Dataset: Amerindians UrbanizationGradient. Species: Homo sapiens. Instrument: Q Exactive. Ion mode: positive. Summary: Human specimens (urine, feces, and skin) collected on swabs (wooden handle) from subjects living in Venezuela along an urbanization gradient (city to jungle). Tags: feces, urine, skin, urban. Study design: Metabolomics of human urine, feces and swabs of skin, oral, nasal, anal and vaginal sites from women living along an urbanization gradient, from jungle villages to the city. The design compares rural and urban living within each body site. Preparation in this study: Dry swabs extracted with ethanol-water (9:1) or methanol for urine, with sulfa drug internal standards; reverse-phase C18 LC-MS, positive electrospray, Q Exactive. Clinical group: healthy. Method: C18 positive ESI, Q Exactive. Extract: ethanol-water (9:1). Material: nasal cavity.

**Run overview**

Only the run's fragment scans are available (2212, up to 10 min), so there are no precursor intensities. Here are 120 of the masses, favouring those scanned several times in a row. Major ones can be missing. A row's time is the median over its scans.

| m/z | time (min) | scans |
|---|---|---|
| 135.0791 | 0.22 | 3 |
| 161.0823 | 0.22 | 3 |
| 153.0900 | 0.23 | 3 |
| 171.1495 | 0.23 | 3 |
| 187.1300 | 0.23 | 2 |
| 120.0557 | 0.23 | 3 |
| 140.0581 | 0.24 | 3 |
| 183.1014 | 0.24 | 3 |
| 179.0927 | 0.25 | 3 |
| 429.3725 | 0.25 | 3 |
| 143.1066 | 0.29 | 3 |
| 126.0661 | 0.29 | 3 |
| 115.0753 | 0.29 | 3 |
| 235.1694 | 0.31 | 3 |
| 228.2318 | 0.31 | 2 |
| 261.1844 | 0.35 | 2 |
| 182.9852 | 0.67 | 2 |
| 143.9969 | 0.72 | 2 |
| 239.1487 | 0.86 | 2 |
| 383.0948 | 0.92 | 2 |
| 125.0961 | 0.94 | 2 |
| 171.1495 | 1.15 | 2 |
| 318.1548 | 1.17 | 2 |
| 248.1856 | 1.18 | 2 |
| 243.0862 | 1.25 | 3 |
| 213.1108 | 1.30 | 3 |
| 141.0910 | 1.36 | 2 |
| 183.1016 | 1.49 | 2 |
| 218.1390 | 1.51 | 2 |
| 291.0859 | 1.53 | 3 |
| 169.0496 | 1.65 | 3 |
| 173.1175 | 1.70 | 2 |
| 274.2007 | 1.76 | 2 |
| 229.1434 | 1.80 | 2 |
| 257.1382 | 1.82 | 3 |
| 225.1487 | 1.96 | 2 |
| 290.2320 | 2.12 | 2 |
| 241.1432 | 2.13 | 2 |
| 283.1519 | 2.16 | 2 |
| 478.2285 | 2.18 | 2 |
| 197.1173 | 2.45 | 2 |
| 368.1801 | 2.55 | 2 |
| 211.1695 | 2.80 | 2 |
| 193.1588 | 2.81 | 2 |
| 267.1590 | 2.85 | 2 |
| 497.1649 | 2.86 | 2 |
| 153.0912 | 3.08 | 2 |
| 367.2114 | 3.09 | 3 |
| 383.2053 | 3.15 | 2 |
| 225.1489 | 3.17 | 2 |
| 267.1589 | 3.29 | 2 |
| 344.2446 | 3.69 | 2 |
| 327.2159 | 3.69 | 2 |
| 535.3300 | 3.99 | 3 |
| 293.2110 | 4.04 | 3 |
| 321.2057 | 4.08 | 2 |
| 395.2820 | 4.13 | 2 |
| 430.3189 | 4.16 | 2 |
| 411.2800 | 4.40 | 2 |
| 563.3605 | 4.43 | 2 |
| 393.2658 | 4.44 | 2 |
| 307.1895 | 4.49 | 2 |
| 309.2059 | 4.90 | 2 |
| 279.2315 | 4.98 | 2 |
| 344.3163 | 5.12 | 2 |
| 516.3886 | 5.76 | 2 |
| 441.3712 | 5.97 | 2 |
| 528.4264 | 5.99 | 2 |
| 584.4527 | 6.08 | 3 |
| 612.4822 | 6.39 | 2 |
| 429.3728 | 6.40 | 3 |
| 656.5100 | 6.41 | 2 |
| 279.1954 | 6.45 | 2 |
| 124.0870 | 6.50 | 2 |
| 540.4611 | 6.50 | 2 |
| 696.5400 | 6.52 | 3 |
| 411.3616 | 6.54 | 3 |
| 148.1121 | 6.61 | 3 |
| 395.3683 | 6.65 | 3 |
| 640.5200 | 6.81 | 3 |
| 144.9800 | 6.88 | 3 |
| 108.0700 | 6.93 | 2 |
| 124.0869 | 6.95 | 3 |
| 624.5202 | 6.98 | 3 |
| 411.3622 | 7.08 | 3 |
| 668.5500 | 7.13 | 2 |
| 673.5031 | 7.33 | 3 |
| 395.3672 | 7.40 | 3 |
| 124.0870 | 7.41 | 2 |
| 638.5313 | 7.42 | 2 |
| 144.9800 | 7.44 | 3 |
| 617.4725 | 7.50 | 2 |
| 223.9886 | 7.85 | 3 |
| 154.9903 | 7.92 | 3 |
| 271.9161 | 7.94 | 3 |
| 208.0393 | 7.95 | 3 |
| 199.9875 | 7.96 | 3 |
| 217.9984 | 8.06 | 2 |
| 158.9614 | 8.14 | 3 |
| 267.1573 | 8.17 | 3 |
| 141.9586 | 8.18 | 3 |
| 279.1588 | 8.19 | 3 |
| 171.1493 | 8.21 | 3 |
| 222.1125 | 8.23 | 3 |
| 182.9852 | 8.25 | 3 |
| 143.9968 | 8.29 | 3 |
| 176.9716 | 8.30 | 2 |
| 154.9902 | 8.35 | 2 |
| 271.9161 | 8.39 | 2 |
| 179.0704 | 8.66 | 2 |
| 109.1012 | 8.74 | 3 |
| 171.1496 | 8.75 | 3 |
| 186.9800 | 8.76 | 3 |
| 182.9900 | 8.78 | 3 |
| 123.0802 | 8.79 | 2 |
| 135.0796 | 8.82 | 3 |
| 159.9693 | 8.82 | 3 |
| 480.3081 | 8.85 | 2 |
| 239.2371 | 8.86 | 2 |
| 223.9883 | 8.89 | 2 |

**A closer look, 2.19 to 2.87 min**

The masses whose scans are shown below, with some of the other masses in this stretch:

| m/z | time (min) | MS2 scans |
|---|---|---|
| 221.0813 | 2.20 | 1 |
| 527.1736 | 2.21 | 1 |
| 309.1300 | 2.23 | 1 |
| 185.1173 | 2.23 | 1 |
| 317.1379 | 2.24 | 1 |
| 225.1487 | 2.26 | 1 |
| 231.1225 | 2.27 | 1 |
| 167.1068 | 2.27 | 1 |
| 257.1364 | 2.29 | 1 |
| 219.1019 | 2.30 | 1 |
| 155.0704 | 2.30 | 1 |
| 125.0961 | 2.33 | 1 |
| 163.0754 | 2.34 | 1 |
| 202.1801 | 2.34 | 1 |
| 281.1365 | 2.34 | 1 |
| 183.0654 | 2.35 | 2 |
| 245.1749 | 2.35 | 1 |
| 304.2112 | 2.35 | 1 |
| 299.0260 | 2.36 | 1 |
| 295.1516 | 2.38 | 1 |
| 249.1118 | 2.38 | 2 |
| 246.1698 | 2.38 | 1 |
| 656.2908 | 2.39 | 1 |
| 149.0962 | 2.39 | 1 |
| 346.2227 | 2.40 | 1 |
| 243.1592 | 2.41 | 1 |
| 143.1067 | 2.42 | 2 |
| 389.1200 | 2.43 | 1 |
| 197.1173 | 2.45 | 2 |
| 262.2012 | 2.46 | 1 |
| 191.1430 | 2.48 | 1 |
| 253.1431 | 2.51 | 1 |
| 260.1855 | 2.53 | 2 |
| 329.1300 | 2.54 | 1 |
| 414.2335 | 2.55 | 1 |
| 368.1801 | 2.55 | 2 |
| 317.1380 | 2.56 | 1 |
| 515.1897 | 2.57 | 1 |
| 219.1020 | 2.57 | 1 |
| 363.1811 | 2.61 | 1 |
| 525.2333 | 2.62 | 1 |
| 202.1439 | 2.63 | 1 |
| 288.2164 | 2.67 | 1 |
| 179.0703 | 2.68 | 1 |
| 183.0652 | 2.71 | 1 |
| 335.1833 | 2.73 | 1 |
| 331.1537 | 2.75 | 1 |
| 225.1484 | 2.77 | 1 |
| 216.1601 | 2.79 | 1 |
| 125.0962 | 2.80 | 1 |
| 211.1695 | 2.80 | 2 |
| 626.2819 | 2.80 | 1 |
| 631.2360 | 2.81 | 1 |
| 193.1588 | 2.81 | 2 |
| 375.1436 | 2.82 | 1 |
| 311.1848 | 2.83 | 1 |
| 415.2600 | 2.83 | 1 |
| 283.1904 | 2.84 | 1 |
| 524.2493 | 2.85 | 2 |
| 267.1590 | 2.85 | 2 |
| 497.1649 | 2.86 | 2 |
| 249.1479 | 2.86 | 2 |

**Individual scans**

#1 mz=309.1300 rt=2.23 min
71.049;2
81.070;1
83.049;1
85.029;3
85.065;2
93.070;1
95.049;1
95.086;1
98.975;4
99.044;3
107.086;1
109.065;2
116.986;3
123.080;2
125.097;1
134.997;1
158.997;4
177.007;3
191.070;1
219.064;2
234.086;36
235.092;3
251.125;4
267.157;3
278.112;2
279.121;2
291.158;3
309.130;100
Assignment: Likely formula C14H22O6 ([M+Na]+, ion C14H22NaO6+). Estimated probability 0.97. Likely class: Benzene and substituted derivatives.
Candidates for C14H22O6 [M+Na]+, with the chance of each: COc1cc(CCCO)cc(OC)c1OC(CO)CO: 19% | other: 81%
Peak formulas, by exact mass: m/z 71.049 C4H7O+ | m/z 85.029 C4H5O2+ | m/z 85.065 C5H9O+ | m/z 99.044 C5H7O2+ | m/z 109.065 C7H9O+ | m/z 219.064 C10H12NaO4+ | m/z 234.086 C11H15NaO4+• | m/z 251.125 C12H20NaO4+ | m/z 279.121 C13H20NaO5+ | m/z 309.130 precursor

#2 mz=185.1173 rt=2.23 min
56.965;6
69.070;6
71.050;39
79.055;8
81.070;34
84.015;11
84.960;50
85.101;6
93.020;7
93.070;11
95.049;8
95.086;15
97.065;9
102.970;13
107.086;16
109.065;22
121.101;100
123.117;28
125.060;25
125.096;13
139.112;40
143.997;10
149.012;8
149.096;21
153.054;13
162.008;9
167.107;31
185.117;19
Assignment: Likely formula C10H16O3 ([M+H]+, ion C10H17O3+). Estimated probability 0.95.
Peak formulas, by exact mass: m/z 69.070 C5H9+ | m/z 71.050 C4H7O+ | m/z 79.055 C6H7+ | m/z 81.070 C6H9+ | m/z 85.101 C6H13+ | m/z 93.070 C7H9+ | m/z 95.049 C6H7O+ | m/z 95.086 C7H11+ | m/z 97.065 C6H9O+ | m/z 107.086 C8H11+ | m/z 109.065 C7H9O+ | m/z 123.117 C9H15+ | m/z 125.060 C7H9O2+ | m/z 139.112 C9H15O+ | m/z 149.096 C10H13O+ | m/z 167.107 C10H15O2+ | m/z 185.117 precursor

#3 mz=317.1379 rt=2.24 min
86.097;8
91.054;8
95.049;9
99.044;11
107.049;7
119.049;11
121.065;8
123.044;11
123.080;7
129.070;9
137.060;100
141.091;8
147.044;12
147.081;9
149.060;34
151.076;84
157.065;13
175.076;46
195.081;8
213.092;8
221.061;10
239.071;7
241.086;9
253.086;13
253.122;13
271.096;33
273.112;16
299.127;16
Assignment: Ion formula C18H21O5+; adduct and structure open. Estimated probability 1.00.
Peak formulas, by exact mass: m/z 91.054 C7H7+ | m/z 95.049 C6H7O+ | m/z 99.044 C5H7O2+ | m/z 107.049 C7H7O+ | m/z 119.049 C8H7O+ | m/z 121.065 C8H9O+ | m/z 123.044 C7H7O2+ | m/z 129.070 C10H9+ | m/z 137.060 C8H9O2+ | m/z 141.091 C8H13O2+ | m/z 147.044 C9H7O2+ | m/z 147.081 C10H11O+ | m/z 149.060 C9H9O2+ | m/z 151.076 C9H11O2+ | m/z 157.065 C11H9O+ | m/z 175.076 C11H11O2+ | m/z 195.081 C14H11O+ | m/z 213.092 C14H13O2+ | m/z 221.061 C15H9O2+ | m/z 239.071 C15H11O3+ | m/z 241.086 C15H13O3+ | m/z 253.086 C16H13O3+ | m/z 253.122 C17H17O2+ | m/z 271.096 C16H15O4+ | m/z 273.112 C16H17O4+ | m/z 299.127 C18H19O4+

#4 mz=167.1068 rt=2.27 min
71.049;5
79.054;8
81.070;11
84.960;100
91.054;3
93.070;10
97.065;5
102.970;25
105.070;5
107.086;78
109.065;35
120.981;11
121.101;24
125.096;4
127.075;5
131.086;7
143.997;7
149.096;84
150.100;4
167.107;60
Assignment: Elutes with scan 2, and the two masses fit one molecule, C10H16O3, as [M+H]+ there and [M+H-H2O]+ here. The ion is then C10H15O2+.
Peak formulas, by exact mass: m/z 71.049 C4H7O+ | m/z 79.054 C6H7+ | m/z 81.070 C6H9+ | m/z 93.070 C7H9+ | m/z 97.065 C6H9O+ | m/z 105.070 C8H9+ | m/z 107.086 C8H11+ | m/z 109.065 C7H9O+ | m/z 127.075 C7H11O2+ | m/z 131.086 C10H11+ | m/z 149.096 C10H13O+ | m/z 167.107 precursor

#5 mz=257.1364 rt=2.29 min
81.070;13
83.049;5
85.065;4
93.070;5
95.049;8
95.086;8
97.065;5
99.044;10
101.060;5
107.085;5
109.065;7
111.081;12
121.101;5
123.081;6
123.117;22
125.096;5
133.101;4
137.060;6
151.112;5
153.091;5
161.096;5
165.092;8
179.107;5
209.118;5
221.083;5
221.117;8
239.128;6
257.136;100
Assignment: Likely formula C11H22O5 ([M+Na]+, ion C11H22NaO5+). Another ion of the same compound would help confirm this. Estimated probability 0.90.
Peak formulas, by exact mass: m/z 81.070 C6H9+ | m/z 83.049 C5H7O+ | m/z 85.065 C5H9O+ | m/z 93.070 C7H9+ | m/z 95.049 C6H7O+ | m/z 95.086 C7H11+ | m/z 97.065 C6H9O+ | m/z 99.044 C5H7O2+ | m/z 101.060 C5H9O2+ | m/z 107.085 C8H11+ | m/z 109.065 C7H9O+ | m/z 111.081 C7H11O+ | m/z 123.117 C9H15+ | m/z 137.060 C8H9O2+ | m/z 151.112 C10H15O+ | m/z 153.091 C9H13O2+ | m/z 161.096 C11H13O+ | m/z 165.092 C10H13O2+ | m/z 179.107 C11H15O2+ | m/z 257.136 precursor

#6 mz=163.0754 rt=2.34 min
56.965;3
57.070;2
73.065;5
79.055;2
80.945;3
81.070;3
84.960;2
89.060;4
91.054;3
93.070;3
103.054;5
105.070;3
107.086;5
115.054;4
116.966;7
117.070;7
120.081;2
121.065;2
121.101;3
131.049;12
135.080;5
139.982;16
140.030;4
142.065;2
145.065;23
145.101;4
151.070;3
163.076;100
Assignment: Neutral losses: H2O to 145.065, CH4O to 131.049, CH2O2 to 117.070, C2H4O2 to 103.054. Small ions: 117.070 C9H9+, 115.054 C9H7+, 107.086 C8H11+, 105.070 C8H9+, 103.054 C8H7+, 93.070 C7H9+, 91.054 C7H7+, 81.070 C6H9+, 79.055 C6H7+, 57.070 C4H9+.

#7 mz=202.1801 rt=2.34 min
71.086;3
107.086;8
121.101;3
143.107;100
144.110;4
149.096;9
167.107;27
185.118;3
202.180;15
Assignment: Likely Hexanoylcholine, CCCCCC(=O)OCC[N+](C)(C)C (C11H24NO2, [M]+). Estimated probability 0.72.
Candidates for C11H24NO2 [M]+, with the chance of each: Hexanoylcholine, CCCCCC(=O)OCC[N+](C)(C)C: 72% | other: 28%
Peak formulas, by exact mass: m/z 107.086 C8H11+ | m/z 143.107 C8H15O2+ | m/z 202.180 precursor

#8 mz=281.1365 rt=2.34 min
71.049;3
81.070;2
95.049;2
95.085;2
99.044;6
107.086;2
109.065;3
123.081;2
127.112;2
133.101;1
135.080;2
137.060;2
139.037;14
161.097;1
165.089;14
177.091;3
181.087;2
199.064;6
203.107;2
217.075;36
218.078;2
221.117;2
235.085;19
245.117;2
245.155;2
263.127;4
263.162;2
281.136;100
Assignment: Ion formula probably C13H22NaO5+. Another ion of the same compound would help confirm this.

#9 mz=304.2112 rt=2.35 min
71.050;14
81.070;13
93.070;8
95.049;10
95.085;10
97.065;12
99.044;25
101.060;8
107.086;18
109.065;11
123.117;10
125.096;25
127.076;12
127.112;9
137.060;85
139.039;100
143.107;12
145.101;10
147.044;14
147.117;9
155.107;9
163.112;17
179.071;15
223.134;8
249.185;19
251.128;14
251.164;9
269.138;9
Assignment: Ion formula probably C15H30NO5+. This scan alone may not settle the call. Estimated probability 0.82.
Peak formulas, by exact mass: m/z 71.050 C4H7O+ | m/z 81.070 C6H9+ | m/z 93.070 C7H9+ | m/z 95.049 C6H7O+ | m/z 95.085 C7H11+ | m/z 97.065 C6H9O+ | m/z 99.044 C5H7O2+ | m/z 101.060 C5H9O2+ | m/z 107.086 C8H11+ | m/z 109.065 C7H9O+ | m/z 123.117 C9H15+ | m/z 127.076 C7H11O2+ | m/z 127.112 C8H15O+ | m/z 137.060 C8H9O2+ | m/z 139.039 C7H7O3+ | m/z 143.107 C8H15O2+ | m/z 145.101 C11H13+ | m/z 147.044 C9H7O2+ | m/z 147.117 C11H15+ | m/z 155.107 C9H15O2+ | m/z 163.112 C11H15O+ | m/z 223.134 C13H19O3+ | m/z 251.164 C15H23O3+

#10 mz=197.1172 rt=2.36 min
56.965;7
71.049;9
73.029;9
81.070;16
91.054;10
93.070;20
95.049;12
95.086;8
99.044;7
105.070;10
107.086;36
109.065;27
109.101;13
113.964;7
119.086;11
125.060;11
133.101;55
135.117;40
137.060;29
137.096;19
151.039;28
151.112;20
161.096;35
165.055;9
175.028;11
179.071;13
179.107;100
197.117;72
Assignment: Likely Loliolide, CC1(C)CC(O)CC2(C)OC(=O)C=C12 (C11H16O3, [M+H]+). Estimated probability 0.81. Likely class: Benzofurans.
Candidates for C11H16O3 [M+H]+, with the chance of each: Loliolide, CC1(C)CC(O)CC2(C)OC(=O)C=C12: 81% | other: 19%
Peak formulas, by exact mass: m/z 71.049 C4H7O+ | m/z 73.029 C3H5O2+ | m/z 81.070 C6H9+ | m/z 91.054 C7H7+ | m/z 93.070 C7H9+ | m/z 95.049 C6H7O+ | m/z 95.086 C7H11+ | m/z 99.044 C5H7O2+ | m/z 105.070 C8H9+ | m/z 107.086 C8H11+ | m/z 109.065 C7H9O+ | m/z 109.101 C8H13+ | m/z 119.086 C9H11+ | m/z 125.060 C7H9O2+ | m/z 135.117 C10H15+ | m/z 137.060 C8H9O2+ | m/z 137.096 C9H13O+ | m/z 151.112 C10H15O+ | m/z 161.096 C11H13O+ | m/z 179.107 C11H15O2+ | m/z 197.117 precursor

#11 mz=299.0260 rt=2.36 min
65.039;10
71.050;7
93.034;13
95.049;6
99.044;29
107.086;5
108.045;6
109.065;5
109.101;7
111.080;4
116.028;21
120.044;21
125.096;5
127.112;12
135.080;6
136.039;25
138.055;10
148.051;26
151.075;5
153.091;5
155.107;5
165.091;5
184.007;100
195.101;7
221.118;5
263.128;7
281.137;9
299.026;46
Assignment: Likely formula C10H10N4O3S2 ([M+H]+, ion C10H11N4O3S2+). Estimated probability 0.87.
Candidates for C10H10N4O3S2 [M+H]+, with the chance of each: Cc1nnc(NS(=O)(=O)c2ccc(NC=O)cc2)s1 (in silico): 15% | other: 85%
Peak formulas, by exact mass: m/z 65.039 C5H5+ | m/z 71.050 C4H7O+ | m/z 93.034 C6H5O+ | m/z 95.049 C6H7O+ | m/z 99.044 C5H7O2+ | m/z 107.086 C8H11+ | m/z 108.045 C6H6NO+ | m/z 109.065 C7H9O+ | m/z 111.080 C7H11O+ | m/z 116.028 C3H6N3S+ | m/z 120.044 C7H6NO+ | m/z 136.039 C7H6NO2+ | m/z 138.055 C7H8NO2+ | m/z 148.051 C7H6N3O+ | m/z 184.007 C7H6NO3S+ | m/z 299.026 precursor

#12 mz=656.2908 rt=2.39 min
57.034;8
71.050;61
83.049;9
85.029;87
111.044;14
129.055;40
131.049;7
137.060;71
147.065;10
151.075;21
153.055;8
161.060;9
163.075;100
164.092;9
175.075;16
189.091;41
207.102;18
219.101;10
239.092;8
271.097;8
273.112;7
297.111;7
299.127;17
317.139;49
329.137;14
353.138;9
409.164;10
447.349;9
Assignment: Likely formula C31H42O14 ([M+NH4]+, ion C31H46NO14+). Estimated probability 0.99.
Peak formulas, by exact mass: m/z 57.034 C3H5O+ | m/z 71.050 C4H7O+ | m/z 83.049 C5H7O+ | m/z 85.029 C4H5O2+ | m/z 111.044 C6H7O2+ | m/z 129.055 C6H9O3+ | m/z 131.049 C9H7O+ | m/z 137.060 C8H9O2+ | m/z 147.065 C6H11O4+ | m/z 151.075 C9H11O2+ | m/z 153.055 C8H9O3+ | m/z 161.060 C10H9O2+ | m/z 163.075 C10H11O2+ | m/z 164.092 C6H14NO4+ | m/z 175.075 C11H11O2+ | m/z 189.091 C12H13O2+ | m/z 207.102 C12H15O3+ | m/z 219.101 C13H15O3+ | m/z 239.092 C12H15O5+ | m/z 271.097 C16H15O4+ | m/z 273.112 C16H17O4+ | m/z 297.111 C18H17O4+ | m/z 299.127 C18H19O4+ | m/z 317.139 C18H21O5+ | m/z 329.137 C19H21O5+ | m/z 353.138 C21H21O5+

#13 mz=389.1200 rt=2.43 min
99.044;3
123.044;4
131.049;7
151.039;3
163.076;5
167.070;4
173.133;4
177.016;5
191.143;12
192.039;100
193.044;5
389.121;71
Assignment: Likely formula C18H22O8 ([M+Na]+, ion C18H22NaO8+). Estimated probability 0.92.
Peak formulas, by exact mass: m/z 131.049 C9H7O+ | m/z 163.076 C10H11O2+ | m/z 177.016 C7H6NaO4+ | m/z 191.143 C13H19O+ | m/z 192.039 C8H9NaO4+• | m/z 389.121 precursor

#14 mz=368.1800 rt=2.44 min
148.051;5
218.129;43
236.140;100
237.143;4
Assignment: Likely formula C17H25N3O6 ([M+H]+, ion C17H26N3O6+). Estimated probability 0.93. Likely class: Pyrimidine nucleosides.
Candidates for C17H25N3O6 [M+H]+, with the chance of each: CCCCCC(O)c1cnc2ccn(C3OC(CO)C(O)C3O)c(=O)n12 (in silico): 15% | other: 85%
Peak formulas, by exact mass: m/z 148.051 C7H6N3O+ | m/z 218.129 C12H16N3O+ | m/z 236.140 C12H18N3O2+

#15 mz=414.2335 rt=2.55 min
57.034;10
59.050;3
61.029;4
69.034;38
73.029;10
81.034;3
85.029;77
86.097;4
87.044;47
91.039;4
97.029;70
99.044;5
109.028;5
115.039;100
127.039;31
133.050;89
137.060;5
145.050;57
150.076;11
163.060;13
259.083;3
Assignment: [M+NH4]+ of C17H32O10; a weak lead is hexyl 6-O-pentopyranosylhexopyranoside, CCCCCCOC1OC(COC2OCC(O)C(O)C2O)C(O)C(O)C1O or something close to it. Estimated probability 0.53.
Candidates for C17H32O10 [M+NH4]+, with the chance of each: hexyl 6-O-pentopyranosylhexopyranoside, CCCCCCOC1OC(COC2OCC(O)C(O)C2O)C(O)C(O)C1O: 42% | 1-Hexanol arabinosylglucoside, CCCCCCOC1OC(COC2OC(CO)C(O)C2O)C(O)C(O)C1O: 9% | other: 49%
Peak formulas, by exact mass: m/z 57.034 C3H5O+ | m/z 69.034 C4H5O+ | m/z 73.029 C3H5O2+ | m/z 85.029 C4H5O2+ | m/z 87.044 C4H7O2+ | m/z 97.029 C5H5O2+ | m/z 99.044 C5H7O2+ | m/z 109.028 C6H5O2+ | m/z 115.039 C5H7O3+ | m/z 127.039 C6H7O3+ | m/z 133.050 C5H9O4+ | m/z 137.060 C8H9O2+ | m/z 145.050 C6H9O4+ | m/z 150.076 C5H12NO4+ | m/z 163.060 C6H11O5+

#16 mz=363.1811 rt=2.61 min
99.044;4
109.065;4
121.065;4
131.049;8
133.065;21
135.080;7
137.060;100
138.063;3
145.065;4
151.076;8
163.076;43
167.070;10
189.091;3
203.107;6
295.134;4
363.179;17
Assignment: Ion formula C20H27O6+; adduct and structure open. Estimated probability 1.00.
Peak formulas, by exact mass: m/z 131.049 C9H7O+ | m/z 133.065 C9H9O+ | m/z 135.080 C9H11O+ | m/z 137.060 C8H9O2+ | m/z 151.076 C9H11O2+ | m/z 163.076 C10H11O2+ | m/z 167.070 C9H11O3+ | m/z 203.107 C13H15O2+ | m/z 363.179 precursor

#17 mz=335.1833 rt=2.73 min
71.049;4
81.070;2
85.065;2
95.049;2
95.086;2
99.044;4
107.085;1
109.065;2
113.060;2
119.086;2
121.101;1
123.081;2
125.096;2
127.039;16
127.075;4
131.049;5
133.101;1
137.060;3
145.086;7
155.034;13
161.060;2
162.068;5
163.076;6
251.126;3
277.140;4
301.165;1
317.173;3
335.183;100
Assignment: Likely formula C17H28O5 ([M+Na]+, ion C17H28NaO5+). Estimated probability 0.95.
Peak formulas, by exact mass: m/z 71.049 C4H7O+ | m/z 81.070 C6H9+ | m/z 85.065 C5H9O+ | m/z 95.049 C6H7O+ | m/z 95.086 C7H11+ | m/z 99.044 C5H7O2+ | m/z 107.085 C8H11+ | m/z 109.065 C7H9O+ | m/z 113.060 C6H9O2+ | m/z 119.086 C9H11+ | m/z 127.039 C6H7O3+ | m/z 127.075 C7H11O2+ | m/z 131.049 C9H7O+ | m/z 137.060 C8H9O2+ | m/z 145.086 C7H13O3+ | m/z 155.034 C7H7O4+ | m/z 161.060 C10H9O2+ | m/z 162.068 C10H10O2+• | m/z 163.076 C10H11O2+ | m/z 251.126 C12H20NaO4+ | m/z 277.140 C14H22NaO4+ | m/z 317.173 C17H26NaO4+ | m/z 335.183 precursor

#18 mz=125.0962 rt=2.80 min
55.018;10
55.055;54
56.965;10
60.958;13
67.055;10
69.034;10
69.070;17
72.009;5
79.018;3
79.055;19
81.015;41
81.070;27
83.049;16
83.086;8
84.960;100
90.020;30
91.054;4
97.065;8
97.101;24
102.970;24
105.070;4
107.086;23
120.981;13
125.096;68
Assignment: Ion formula C8H13O+; adduct and structure open.

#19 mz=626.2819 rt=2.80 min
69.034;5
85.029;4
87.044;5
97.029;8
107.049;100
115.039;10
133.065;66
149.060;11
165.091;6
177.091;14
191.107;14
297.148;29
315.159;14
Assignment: Likely formula C30H40O13 ([M+NH4]+, ion C30H44NO13+). Estimated probability 1.00.
Candidates for C30H40O13 [M+NH4]+, with the chance of each: O=C(CCc1ccc(O)cc1)CC(CCc1ccc(O)cc1)OC1OC(CO)C(O)C(O)C1OC1OCC(O)(CO)C1O: 5% | O=C(CCc1ccc(O)cc1)CC(CCc1ccc(O)cc1)OC1OC(COC2OC(CO)C(O)C2O)C(O)C(O)C1O: 4% | O=C(CCc1ccc(O)cc1)CC(CCc1ccc(O)cc1)OC1OC(COC2OCC(O)(CO)C2O)C(O)C(O)C1O: 4% | O=C(CCc1ccc(O)cc1)CC(CCc1ccc(O)cc1)OC1OCC(O)C(OC2OC(CO)C(O)C(O)C2O)C1O: 3% | other: 84%
Peak formulas, by exact mass: m/z 69.034 C4H5O+ | m/z 87.044 C4H7O2+ | m/z 97.029 C5H5O2+ | m/z 107.049 C7H7O+ | m/z 115.039 C5H7O3+ | m/z 133.065 C9H9O+ | m/z 149.060 C9H9O2+ | m/z 165.091 C10H13O2+ | m/z 177.091 C11H13O2+ | m/z 191.107 C12H15O2+ | m/z 297.148 C19H21O3+ | m/z 315.159 C19H23O4+

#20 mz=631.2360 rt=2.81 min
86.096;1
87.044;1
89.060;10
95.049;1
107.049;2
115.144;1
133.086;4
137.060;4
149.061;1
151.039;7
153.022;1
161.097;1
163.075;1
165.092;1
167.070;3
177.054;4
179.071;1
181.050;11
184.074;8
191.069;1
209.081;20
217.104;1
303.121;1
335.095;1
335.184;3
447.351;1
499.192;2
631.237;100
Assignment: Comes out with scan 19, and the two masses fit one molecule, C30H40O13, as [M+NH4]+ there and [M+Na]+ here. Without that clue: Small ions: 107.049 C7H7O+, 95.049 C6H7O+, 89.060 C4H9O2+, 87.044 C4H7O2+. Possible markers: 89.060 (polyethylene glycol unit). Formula candidates: C30H40NaO13+ 0.23.

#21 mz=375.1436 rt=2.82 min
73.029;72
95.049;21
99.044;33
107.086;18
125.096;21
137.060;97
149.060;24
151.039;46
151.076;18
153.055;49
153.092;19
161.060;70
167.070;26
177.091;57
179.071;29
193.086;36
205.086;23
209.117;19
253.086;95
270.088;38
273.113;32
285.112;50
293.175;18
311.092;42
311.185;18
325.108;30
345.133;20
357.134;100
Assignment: Ion formula C20H23O7+; adduct and structure open. This scan alone may not settle the call. Estimated probability 0.96.
Peak formulas, by exact mass: m/z 73.029 C3H5O2+ | m/z 95.049 C6H7O+ | m/z 99.044 C5H7O2+ | m/z 107.086 C8H11+ | m/z 137.060 C8H9O2+ | m/z 149.060 C9H9O2+ | m/z 151.039 C8H7O3+ | m/z 151.076 C9H11O2+ | m/z 153.055 C8H9O3+ | m/z 153.092 C9H13O2+ | m/z 161.060 C10H9O2+ | m/z 167.070 C9H11O3+ | m/z 177.091 C11H13O2+ | m/z 179.071 C10H11O3+ | m/z 193.086 C11H13O3+ | m/z 205.086 C12H13O3+ | m/z 209.117 C12H17O3+ | m/z 253.086 C16H13O3+ | m/z 270.088 C16H14O4+• | m/z 273.113 C16H17O4+ | m/z 285.112 C17H17O4+ | m/z 311.092 C18H15O5+ | m/z 325.108 C19H17O5+ | m/z 345.133 C19H21O6+ | m/z 357.134 C20H21O6+

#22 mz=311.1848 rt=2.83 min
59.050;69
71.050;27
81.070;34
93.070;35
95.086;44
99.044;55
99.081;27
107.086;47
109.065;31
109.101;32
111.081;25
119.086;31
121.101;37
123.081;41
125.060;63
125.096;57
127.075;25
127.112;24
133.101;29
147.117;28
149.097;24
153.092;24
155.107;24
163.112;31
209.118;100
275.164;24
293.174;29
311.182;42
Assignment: Ion formula probably C17H27O5+. This scan alone may not settle the call. Estimated probability 0.76.
Peak formulas, by exact mass: m/z 59.050 C3H7O+ | m/z 71.050 C4H7O+ | m/z 81.070 C6H9+ | m/z 93.070 C7H9+ | m/z 95.086 C7H11+ | m/z 99.044 C5H7O2+ | m/z 99.081 C6H11O+ | m/z 107.086 C8H11+ | m/z 109.065 C7H9O+ | m/z 109.101 C8H13+ | m/z 111.081 C7H11O+ | m/z 119.086 C9H11+ | m/z 125.060 C7H9O2+ | m/z 127.075 C7H11O2+ | m/z 127.112 C8H15O+ | m/z 147.117 C11H15+ | m/z 149.097 C10H13O+ | m/z 153.092 C9H13O2+ | m/z 155.107 C9H15O2+ | m/z 163.112 C11H15O+ | m/z 209.118 C12H17O3+ | m/z 275.164 C17H23O3+ | m/z 293.174 C17H25O4+ | m/z 311.182 precursor

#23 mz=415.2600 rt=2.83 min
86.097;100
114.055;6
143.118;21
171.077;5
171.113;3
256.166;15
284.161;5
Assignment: Small ions: 171.077 C7H11N2O3+, 114.055 C5H8NO2+, 86.097 C5H12N+. Possible markers: 86.097 (leucine or isoleucine immonium).

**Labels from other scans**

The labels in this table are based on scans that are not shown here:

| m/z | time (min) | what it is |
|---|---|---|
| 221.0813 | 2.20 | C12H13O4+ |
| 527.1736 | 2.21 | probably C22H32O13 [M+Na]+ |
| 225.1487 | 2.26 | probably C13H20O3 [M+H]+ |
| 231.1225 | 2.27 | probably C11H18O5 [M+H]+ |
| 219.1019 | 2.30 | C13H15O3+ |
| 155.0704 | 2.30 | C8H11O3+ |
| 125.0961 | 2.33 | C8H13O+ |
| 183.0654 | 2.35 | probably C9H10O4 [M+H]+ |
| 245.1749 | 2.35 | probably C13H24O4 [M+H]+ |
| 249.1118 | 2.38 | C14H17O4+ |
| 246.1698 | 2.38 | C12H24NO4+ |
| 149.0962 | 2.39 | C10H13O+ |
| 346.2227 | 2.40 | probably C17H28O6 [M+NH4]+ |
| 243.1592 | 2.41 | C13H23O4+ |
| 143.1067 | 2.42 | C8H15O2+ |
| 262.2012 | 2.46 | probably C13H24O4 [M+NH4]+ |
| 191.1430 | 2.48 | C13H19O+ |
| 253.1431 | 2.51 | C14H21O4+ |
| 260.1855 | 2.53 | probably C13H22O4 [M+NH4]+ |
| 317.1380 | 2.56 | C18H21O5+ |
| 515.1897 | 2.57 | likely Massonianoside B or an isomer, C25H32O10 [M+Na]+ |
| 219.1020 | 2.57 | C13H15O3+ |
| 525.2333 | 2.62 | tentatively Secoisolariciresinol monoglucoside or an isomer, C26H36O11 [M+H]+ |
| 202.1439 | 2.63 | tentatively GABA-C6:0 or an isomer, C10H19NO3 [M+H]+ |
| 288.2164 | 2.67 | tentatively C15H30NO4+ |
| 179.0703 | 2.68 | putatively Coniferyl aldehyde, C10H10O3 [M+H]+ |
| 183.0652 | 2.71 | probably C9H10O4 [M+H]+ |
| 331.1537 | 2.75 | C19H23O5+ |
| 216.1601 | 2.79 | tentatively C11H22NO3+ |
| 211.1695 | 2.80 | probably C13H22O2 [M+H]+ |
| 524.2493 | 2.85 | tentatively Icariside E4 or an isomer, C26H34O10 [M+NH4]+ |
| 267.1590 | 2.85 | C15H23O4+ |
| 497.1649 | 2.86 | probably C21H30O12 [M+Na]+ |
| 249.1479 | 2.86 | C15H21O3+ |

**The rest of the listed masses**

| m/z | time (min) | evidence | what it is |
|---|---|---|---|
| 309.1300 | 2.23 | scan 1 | probably C14H22O6 [M+Na]+ |
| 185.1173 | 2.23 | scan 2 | probably C10H16O3 [M+H]+ |
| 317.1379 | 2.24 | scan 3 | C18H21O5+ |
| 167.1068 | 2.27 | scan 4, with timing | probably [M+H-H2O]+ of the molecule that gives 185.1173 (C10H16O3) |
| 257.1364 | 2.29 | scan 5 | probably C11H22O5 [M+Na]+ |
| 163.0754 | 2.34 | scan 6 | no label |
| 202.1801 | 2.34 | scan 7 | likely Hexanoylcholine, C11H24NO2 [M]+ |
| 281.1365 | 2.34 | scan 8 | tentatively C13H22NaO5+ |
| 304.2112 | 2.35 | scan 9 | tentatively C15H30NO5+ |
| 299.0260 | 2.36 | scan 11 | probably C10H10N4O3S2 [M+H]+ |
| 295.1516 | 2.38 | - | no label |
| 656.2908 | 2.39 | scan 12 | probably C31H42O14 [M+NH4]+ |
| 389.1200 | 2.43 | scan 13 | probably C18H22O8 [M+Na]+ |
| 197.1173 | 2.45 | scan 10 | likely Loliolide, C11H16O3 [M+H]+ |
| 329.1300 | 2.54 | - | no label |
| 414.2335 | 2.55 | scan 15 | tentatively hexyl 6-O-pentopyranosylhexopyranoside or an isomer, C17H32O10 [M+NH4]+ |
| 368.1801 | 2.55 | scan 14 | probably C17H25N3O6 [M+H]+ |
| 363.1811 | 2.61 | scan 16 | C20H27O6+ |
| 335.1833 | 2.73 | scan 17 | probably C17H28O5 [M+Na]+ |
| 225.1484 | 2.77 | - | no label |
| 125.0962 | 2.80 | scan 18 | probably C8H13O+ |
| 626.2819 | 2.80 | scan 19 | probably C30H40O13 [M+NH4]+ |
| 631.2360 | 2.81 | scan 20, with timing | probably [M+Na]+ of the molecule that gives 626.2819 (C30H40O13) |
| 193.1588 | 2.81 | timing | probably [M+H-H2O]+ of the molecule that gives 211.1695 (C13H22O2) |
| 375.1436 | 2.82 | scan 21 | probably C20H23O7+ |
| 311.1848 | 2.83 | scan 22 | tentatively C17H27O5+ |
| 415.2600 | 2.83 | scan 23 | no label |
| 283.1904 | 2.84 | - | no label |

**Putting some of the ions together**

- At 2.23 min, 2 masses probably come from one molecule, C10H16O3: 185.1173 [M+H]+ and 167.1068 [M+H-H2O]+.
- At 2.80 min, 2 masses probably come from one molecule, C13H22O2: 211.1695 [M+H]+ and 193.1588 [M+H-H2O]+.
- At 2.80 min, 2 masses probably come from one molecule, C30H40O13: 626.2819 [M+NH4]+ and 631.2360 [M+Na]+.